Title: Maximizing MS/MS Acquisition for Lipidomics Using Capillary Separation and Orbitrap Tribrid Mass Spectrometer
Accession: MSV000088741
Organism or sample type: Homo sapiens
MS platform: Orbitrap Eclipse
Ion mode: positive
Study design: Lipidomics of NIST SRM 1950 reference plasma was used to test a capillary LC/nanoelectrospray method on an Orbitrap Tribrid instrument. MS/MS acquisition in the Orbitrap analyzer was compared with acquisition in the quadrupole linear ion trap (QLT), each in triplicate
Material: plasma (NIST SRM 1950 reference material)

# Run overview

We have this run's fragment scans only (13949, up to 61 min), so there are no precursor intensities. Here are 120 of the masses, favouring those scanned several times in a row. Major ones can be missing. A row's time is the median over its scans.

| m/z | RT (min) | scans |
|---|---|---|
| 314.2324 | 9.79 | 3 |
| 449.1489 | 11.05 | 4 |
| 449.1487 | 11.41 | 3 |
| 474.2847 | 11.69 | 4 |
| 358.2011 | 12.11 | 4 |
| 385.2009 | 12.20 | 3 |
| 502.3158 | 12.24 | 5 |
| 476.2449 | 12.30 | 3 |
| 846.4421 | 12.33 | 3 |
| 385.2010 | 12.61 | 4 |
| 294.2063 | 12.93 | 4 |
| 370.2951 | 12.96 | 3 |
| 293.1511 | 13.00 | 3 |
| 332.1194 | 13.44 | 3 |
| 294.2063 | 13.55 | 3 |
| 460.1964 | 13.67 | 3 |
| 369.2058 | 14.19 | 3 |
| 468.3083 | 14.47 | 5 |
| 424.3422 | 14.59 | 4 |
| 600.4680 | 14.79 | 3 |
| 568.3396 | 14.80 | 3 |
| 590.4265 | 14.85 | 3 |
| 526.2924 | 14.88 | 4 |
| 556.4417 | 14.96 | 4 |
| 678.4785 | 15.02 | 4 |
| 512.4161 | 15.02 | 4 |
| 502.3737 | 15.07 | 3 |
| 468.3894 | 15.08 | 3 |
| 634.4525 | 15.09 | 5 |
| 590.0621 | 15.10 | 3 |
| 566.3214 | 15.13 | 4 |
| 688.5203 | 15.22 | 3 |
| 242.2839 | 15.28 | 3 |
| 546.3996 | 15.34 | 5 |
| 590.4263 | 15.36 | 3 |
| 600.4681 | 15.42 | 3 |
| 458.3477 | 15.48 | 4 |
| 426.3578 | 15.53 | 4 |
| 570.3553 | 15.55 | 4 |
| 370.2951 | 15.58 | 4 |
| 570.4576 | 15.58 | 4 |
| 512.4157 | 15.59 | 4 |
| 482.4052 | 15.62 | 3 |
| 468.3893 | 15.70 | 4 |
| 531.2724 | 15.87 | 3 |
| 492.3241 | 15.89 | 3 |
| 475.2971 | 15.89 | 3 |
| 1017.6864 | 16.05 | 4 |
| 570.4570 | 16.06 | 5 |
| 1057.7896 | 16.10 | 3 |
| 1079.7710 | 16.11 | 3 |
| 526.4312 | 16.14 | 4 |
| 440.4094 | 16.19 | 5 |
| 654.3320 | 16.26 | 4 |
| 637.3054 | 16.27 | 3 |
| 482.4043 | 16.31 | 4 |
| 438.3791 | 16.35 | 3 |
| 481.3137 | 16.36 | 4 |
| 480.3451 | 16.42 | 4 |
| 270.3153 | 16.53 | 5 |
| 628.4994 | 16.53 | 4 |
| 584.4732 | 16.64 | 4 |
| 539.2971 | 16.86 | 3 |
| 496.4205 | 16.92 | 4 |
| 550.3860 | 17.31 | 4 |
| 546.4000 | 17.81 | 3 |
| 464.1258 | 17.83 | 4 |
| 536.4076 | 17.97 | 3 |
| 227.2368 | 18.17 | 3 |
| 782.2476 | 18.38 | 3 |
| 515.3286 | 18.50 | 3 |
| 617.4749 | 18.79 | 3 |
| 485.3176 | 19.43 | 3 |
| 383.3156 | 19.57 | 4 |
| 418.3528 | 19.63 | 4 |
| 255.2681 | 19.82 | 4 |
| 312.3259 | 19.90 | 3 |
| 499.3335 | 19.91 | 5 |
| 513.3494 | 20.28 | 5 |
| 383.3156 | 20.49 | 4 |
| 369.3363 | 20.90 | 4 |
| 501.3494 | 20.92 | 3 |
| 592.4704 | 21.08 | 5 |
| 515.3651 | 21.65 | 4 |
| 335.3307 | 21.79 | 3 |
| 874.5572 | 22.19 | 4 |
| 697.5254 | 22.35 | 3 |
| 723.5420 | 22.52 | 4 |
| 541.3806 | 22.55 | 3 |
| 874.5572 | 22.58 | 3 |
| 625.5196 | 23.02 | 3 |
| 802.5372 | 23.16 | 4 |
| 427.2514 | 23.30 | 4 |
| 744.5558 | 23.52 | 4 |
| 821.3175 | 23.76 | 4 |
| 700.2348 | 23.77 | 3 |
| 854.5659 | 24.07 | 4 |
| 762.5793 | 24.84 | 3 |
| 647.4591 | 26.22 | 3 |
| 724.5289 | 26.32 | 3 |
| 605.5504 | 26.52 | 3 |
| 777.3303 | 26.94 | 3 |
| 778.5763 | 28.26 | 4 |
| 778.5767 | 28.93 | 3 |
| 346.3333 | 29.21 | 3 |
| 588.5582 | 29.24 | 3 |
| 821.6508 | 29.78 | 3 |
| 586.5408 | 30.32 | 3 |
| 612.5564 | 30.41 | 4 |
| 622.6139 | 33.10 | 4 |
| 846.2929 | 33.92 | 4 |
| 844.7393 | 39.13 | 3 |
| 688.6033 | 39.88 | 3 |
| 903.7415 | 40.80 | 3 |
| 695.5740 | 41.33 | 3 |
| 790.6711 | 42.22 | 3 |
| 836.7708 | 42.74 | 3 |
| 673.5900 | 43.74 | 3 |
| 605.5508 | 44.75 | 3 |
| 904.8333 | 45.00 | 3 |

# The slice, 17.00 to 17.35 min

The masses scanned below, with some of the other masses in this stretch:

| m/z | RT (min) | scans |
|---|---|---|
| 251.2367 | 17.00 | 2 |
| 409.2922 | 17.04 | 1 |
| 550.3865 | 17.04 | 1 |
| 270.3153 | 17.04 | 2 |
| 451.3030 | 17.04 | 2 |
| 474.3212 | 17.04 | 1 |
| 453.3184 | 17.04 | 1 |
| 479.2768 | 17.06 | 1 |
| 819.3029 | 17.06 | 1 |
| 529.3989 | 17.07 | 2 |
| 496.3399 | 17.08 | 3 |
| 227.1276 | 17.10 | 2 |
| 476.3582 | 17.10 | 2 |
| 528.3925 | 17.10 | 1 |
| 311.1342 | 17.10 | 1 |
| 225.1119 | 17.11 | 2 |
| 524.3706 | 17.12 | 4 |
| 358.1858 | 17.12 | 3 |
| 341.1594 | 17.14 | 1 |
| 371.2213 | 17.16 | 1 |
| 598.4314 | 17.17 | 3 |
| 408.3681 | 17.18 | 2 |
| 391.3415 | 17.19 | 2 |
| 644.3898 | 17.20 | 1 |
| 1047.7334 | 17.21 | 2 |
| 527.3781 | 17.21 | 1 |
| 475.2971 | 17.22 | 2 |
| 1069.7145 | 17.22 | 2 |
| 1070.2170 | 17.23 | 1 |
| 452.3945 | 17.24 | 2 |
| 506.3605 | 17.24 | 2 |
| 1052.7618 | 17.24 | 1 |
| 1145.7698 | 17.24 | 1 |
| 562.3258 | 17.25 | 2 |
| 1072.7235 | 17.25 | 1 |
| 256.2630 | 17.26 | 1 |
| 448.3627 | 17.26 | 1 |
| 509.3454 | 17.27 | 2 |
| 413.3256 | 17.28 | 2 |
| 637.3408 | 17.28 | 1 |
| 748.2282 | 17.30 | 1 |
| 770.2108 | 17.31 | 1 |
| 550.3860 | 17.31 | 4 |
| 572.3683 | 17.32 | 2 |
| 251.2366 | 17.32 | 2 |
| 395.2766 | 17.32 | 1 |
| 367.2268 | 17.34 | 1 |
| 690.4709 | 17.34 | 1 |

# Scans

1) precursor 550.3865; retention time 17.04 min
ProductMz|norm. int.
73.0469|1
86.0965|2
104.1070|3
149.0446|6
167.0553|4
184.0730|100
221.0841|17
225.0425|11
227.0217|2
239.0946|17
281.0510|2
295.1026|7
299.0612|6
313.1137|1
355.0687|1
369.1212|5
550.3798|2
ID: lysophosphatidylcholine; LPC 20:1; C28H56NO7P; [M+H]+.
Annotated peaks: 550.3798 = precursor | 184.0730 = C5H15NO4P+

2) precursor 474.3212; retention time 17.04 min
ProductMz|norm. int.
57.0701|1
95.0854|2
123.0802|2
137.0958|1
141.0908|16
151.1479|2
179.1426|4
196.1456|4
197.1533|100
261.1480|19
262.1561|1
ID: Tentative composition C28H44NO5+.
Annotated peaks: 261.1480 = C16H21O3+ | 197.1533 = C12H21O2+ | 141.0908 = C8H13O2+

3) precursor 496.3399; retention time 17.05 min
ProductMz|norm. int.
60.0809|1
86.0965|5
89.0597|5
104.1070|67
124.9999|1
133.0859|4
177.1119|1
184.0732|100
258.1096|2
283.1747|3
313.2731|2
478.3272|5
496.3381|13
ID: [M+H]+ of LPC 16:0, C24H50NO7P (rule-based lipid annotation). The spectrum gives chain length, not branching or attachment site.
Annotated peaks: 496.3381 = precursor | 478.3272 = C24H49NO6P+ | 184.0732 = C5H15NO4P+ | 104.1070 = C5H14NO+ | 86.0965 = C5H12N+

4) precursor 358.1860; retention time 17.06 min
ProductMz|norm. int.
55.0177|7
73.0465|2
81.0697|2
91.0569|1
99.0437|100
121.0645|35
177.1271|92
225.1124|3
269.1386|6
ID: The ion is C17H28NO7+.
Annotated peaks: 269.1386 = C14H21O5+ | 177.1271 = C12H17O+ | 121.0645 = C8H9O+ | 99.0437 = C5H7O2+ | 55.0177 = C3H3O+

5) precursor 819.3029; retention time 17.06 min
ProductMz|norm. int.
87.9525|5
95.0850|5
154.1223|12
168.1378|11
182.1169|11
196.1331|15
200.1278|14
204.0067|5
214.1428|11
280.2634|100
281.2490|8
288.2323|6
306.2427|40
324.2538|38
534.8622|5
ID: Low-mass fragments fit 168.1378 C10H18NO+, 154.1223 C9H16NO+. Formula: undetermined. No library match.

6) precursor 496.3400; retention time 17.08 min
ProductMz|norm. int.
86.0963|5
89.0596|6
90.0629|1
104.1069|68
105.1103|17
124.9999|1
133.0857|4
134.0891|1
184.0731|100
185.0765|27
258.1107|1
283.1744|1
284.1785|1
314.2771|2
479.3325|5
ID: LPC 16:0, C24H50NO7P, [M+H]+; lysophosphatidylcholine by its class-specific fragments. The spectrum gives chain length, not branching or attachment site.
Annotated peaks: 184.0731 = C5H15NO4P+ | 104.1069 = C5H14NO+ | 86.0963 = C5H12N+

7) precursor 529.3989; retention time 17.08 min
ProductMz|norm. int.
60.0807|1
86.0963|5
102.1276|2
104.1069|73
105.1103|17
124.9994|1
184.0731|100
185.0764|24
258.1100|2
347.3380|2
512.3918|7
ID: Low-mass fragments fit 104.1069 C5H14NO+, 86.0963 C5H12N+. Commonly read as 104.1069 (choline), though other structures fit. Ranked ion formulas (unconfirmed): C32H53N2O4+ 0.11. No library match.

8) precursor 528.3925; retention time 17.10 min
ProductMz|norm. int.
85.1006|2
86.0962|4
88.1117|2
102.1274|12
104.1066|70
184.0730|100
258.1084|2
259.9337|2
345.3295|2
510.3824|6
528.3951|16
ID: Low-mass fragments fit 104.1066 C5H14NO+, 102.1274 C6H16N+. Commonly read as 104.1066 (choline), though other structures fit. Formula: undetermined. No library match.

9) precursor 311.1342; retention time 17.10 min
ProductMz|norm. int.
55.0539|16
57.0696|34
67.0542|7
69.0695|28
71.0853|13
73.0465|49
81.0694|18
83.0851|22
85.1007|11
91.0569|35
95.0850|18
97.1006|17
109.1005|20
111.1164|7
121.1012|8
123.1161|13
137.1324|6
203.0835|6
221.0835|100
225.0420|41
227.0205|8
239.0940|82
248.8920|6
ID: Likely metal adduct ion.

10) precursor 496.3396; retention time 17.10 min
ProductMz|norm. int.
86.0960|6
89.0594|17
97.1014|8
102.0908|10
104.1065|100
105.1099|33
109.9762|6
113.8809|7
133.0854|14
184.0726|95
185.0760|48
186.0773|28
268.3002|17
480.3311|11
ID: Fragments are those of a lysophosphatidylcholine. Mass fits LPC 16:0, C24H50NO7P, as [M+H]+. Branching and the place of the chain on the backbone are not determined.
Annotated peaks: 184.0726 = C5H15NO4P+ | 104.1065 = C5H14NO+ | 102.0908 = C5H12NO+ | 97.1014 = C7H13+ | 86.0960 = C5H12N+

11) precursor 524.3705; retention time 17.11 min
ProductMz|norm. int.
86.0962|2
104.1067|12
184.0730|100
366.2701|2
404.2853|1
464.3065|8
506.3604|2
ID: lysophosphatidylcholine; LPC 18:0; C26H54NO7P; [M+H]+. Branching and the place of the chain on the backbone are not determined.
Annotated peaks: 184.0730 = C5H15NO4P+ | 104.1067 = C5H14NO+

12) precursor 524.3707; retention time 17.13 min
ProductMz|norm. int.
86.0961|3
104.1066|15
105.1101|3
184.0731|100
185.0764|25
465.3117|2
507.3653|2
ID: [M+H]+ of LPC 18:0, C26H54NO7P (rule-based lipid annotation).
Annotated peaks: 184.0731 = C5H15NO4P+ | 104.1066 = C5H14NO+

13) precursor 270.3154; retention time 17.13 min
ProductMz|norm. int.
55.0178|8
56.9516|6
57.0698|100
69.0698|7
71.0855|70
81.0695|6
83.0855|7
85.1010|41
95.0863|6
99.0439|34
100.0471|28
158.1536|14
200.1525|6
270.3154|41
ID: The ion is C18H40N+.
Annotated peaks: 270.3154 = precursor | 85.1010 = C6H13+ | 83.0855 = C6H11+ | 71.0855 = C5H11+ | 69.0698 = C5H9+ | 57.0698 = C4H9+

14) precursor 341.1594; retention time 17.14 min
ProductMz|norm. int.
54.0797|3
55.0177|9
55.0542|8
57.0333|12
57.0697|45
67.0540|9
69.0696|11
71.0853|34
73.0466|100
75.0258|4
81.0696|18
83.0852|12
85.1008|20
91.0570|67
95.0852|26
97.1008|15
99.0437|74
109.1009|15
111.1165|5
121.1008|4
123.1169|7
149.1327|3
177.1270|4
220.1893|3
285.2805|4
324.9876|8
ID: Tentative composition C17H25O7+. Another ion of the same compound would help confirm this.
Annotated peaks: 177.1270 = C12H17O+ | 123.1169 = C9H15+ | 121.1008 = C9H13+ | 111.1165 = C8H15+ | 109.1009 = C8H13+ | 99.0437 = C5H7O2+ | 97.1008 = C7H13+ | 95.0852 = C7H11+ | 85.1008 = C6H13+ | 83.0852 = C6H11+ | 81.0696 = C6H9+ | 71.0853 = C5H11+ | 69.0696 = C5H9+ | 67.0540 = C5H7+ | 57.0697 = C4H9+ | 57.0333 = C3H5O+ | 55.0542 = C4H7+ | 55.0177 = C3H3O+

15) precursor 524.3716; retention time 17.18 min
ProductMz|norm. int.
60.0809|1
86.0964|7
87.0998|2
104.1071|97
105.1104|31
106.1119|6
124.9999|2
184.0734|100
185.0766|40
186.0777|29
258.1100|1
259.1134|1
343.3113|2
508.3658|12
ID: [M+H]+ of LPC 18:0, C26H54NO7P (rule-based lipid annotation).
Annotated peaks: 184.0734 = C5H15NO4P+ | 104.1071 = C5H14NO+ | 86.0964 = C5H12N+

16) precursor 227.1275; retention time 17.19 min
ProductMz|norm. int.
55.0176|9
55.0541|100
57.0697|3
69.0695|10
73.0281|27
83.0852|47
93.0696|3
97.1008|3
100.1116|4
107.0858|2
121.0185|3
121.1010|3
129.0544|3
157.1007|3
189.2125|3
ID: C12H19O4+; most likely C12H18O4 as [M+H]+. No structure assigned.
Chance of each structure for C12H18O4 [M+H]+: 0.48 1,6-Bis(acryloyloxy)hexane, C=CC(=O)OCCCCCCOC(=O)C=C | 0.07 (3-methyl-5-prop-2-enoyloxypentyl) prop-2-enoate, C=CC(=O)OCCC(C)CCOC(=O)C=C | 0.04 2-prop-2-enoyloxyhexyl prop-2-enoate, C=CC(=O)OCC(CCCC)OC(=O)C=C | 0.04 5-prop-2-enoyloxyhexyl prop-2-enoate, C=CC(=O)OCCCCC(C)OC(=O)C=C | 0.37 none of these
Annotated peaks: 83.0852 = C6H11+ | 73.0281 = C3H5O2+ | 69.0695 = C5H9+ | 55.0541 = C4H7+ | 55.0176 = C3H3O+

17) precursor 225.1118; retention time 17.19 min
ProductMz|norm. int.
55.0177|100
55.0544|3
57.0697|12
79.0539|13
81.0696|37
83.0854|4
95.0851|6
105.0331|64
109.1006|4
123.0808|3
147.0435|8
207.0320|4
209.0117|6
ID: C12H17O4+; most likely C12H16O4 as [M+H]+. No structure assigned.
Chance of each structure for C12H16O4 [M+H]+: 0.08 (2-prop-2-enoyloxycyclohexyl) prop-2-enoate, C=CC(=O)OC1CCCCC1OC(=O)C=C | 0.08 (4-prop-2-enoyloxycyclohexyl) prop-2-enoate, C=CC(=O)OC1CCC(OC(=O)C=C)CC1 | 0.03 (3-prop-2-enoyloxycyclohexyl) prop-2-enoate, C=CC(=O)OC1CCCC(OC(=O)C=C)C1 | 0.81 none of these
Annotated peaks: 147.0435 = C9H7O2+ | 109.1006 = C8H13+ | 105.0331 = C7H5O+ | 95.0851 = C7H11+ | 81.0696 = C6H9+ | 79.0539 = C6H7+ | 57.0697 = C4H9+ | 55.0177 = C3H3O+

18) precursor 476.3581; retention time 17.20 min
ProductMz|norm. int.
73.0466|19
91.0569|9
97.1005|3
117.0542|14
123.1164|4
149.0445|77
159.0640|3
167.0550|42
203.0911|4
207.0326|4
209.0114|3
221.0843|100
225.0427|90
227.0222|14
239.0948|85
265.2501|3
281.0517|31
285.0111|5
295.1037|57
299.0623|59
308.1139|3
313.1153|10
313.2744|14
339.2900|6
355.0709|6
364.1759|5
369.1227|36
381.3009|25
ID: Low-mass fragments fit 149.0445 C5H9O5+, 117.0542 C5H9O3+. Formula: undetermined. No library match.

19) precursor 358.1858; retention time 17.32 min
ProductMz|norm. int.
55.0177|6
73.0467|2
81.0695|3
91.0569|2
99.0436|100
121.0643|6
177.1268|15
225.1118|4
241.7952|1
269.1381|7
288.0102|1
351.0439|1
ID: C17H28NO7+; most likely C17H24O7 as [M+NH4]+. No structure assigned.
Annotated peaks: 269.1381 = C14H21O5+ | 225.1118 = C12H17O4+ | 177.1268 = C12H17O+ | 121.0643 = C8H9O+ | 99.0436 = C5H7O2+ | 55.0177 = C3H3O+

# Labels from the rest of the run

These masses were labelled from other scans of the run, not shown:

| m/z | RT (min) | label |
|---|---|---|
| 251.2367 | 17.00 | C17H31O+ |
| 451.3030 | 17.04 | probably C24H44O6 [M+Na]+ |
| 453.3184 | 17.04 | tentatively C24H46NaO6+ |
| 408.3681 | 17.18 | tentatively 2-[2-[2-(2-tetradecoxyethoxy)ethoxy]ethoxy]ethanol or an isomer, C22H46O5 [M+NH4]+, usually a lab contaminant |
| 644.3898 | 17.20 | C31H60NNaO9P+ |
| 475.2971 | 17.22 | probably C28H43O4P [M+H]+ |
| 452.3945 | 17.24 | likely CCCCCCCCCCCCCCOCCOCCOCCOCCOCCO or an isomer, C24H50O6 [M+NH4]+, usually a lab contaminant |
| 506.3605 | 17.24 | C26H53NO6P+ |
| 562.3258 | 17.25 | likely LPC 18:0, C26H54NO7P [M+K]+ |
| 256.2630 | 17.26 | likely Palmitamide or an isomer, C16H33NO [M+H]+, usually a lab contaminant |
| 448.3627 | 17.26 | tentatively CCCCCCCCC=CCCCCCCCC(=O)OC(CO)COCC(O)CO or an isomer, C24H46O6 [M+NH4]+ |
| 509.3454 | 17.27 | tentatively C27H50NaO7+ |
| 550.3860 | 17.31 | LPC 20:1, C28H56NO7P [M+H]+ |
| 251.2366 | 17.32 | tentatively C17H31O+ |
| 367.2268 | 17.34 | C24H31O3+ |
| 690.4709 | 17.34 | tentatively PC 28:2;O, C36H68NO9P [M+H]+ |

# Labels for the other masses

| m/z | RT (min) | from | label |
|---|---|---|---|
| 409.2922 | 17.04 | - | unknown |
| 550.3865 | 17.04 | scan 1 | LPC 20:1, C28H56NO7P [M+H]+ |
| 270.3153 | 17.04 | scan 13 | C18H40N+ |
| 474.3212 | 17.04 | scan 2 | tentatively C28H44NO5+ |
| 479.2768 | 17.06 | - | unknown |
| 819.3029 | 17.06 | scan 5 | unknown |
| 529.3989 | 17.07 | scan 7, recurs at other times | unknown (perhaps background, or a peak's tail) |
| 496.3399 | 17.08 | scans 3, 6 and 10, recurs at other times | LPC 16:0, C24H50NO7P [M+H]+ (perhaps background, or a peak's tail) |
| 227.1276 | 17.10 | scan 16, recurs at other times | probably C12H18O4 [M+H]+ (perhaps background, or a peak's tail) |
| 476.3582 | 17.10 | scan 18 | unknown |
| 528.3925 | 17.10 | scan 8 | unknown |
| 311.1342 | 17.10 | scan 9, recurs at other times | probably a metal adduct ion (perhaps background, or a peak's tail) |
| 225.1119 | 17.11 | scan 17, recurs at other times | probably C12H16O4 [M+H]+ (perhaps background, or a peak's tail) |
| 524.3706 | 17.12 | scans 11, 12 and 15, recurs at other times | LPC 18:0, C26H54NO7P [M+H]+ (perhaps background, or a peak's tail) |
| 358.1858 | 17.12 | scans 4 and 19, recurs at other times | probably C17H24O7 [M+NH4]+ (perhaps background, or a peak's tail) |
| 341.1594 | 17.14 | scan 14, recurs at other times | tentatively C17H25O7+ (perhaps background, or a peak's tail) |
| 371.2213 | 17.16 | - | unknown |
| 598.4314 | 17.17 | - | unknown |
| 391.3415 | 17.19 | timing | probably [M+H]+ of the molecule that gives 408.3681 (C22H46O5), usually a lab contaminant |
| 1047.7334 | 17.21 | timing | probably [2M+H]+ of the molecule that gives 562.3258 (likely LPC 18:0) |
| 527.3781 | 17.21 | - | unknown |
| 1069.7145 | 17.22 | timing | probably [2M+Na]+ of the molecule that gives 562.3258 (likely LPC 18:0) |
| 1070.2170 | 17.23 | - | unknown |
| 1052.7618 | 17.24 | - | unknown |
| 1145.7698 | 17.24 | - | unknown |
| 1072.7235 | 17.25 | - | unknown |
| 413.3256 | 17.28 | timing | probably [M+H-H2O]+ of the molecule that gives 448.3627 (tentatively CCCCCCCCC=CCCCCCCCC(=O)OC(CO)COCC(O)CO or an isomer) |
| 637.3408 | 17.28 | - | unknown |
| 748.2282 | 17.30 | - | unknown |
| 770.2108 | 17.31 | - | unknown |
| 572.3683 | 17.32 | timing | probably [M+Na]+ of the molecule that gives 550.3860 (LPC 20:1) |
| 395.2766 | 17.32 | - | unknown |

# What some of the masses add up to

- At 17.18 min, 2 masses probably come from one molecule, tentatively 2-[2-[2-(2-tetradecoxyethoxy)ethoxy]ethoxy]ethanol or an isomer (C22H46O5), usually a lab contaminant: 408.3681 [M+NH4]+ and 391.3415 [M+H]+.
- At 17.25 min, 3 masses probably come from one molecule, likely LPC 18:0 (C26H54NO7P): 562.3258 [M+K]+, 1047.7334 [2M+H]+ and 1069.7145 [2M+Na]+.
- At 17.26 min, 2 masses probably come from one molecule, tentatively CCCCCCCCC=CCCCCCCCC(=O)OC(CO)COCC(O)CO or an isomer (C24H46O6): 448.3627 [M+NH4]+ and 413.3256 [M+H-H2O]+.
- At 17.31 min, 2 masses probably come from one molecule, LPC 20:1 (C28H56NO7P): 550.3860 [M+H]+ and 572.3683 [M+Na]+.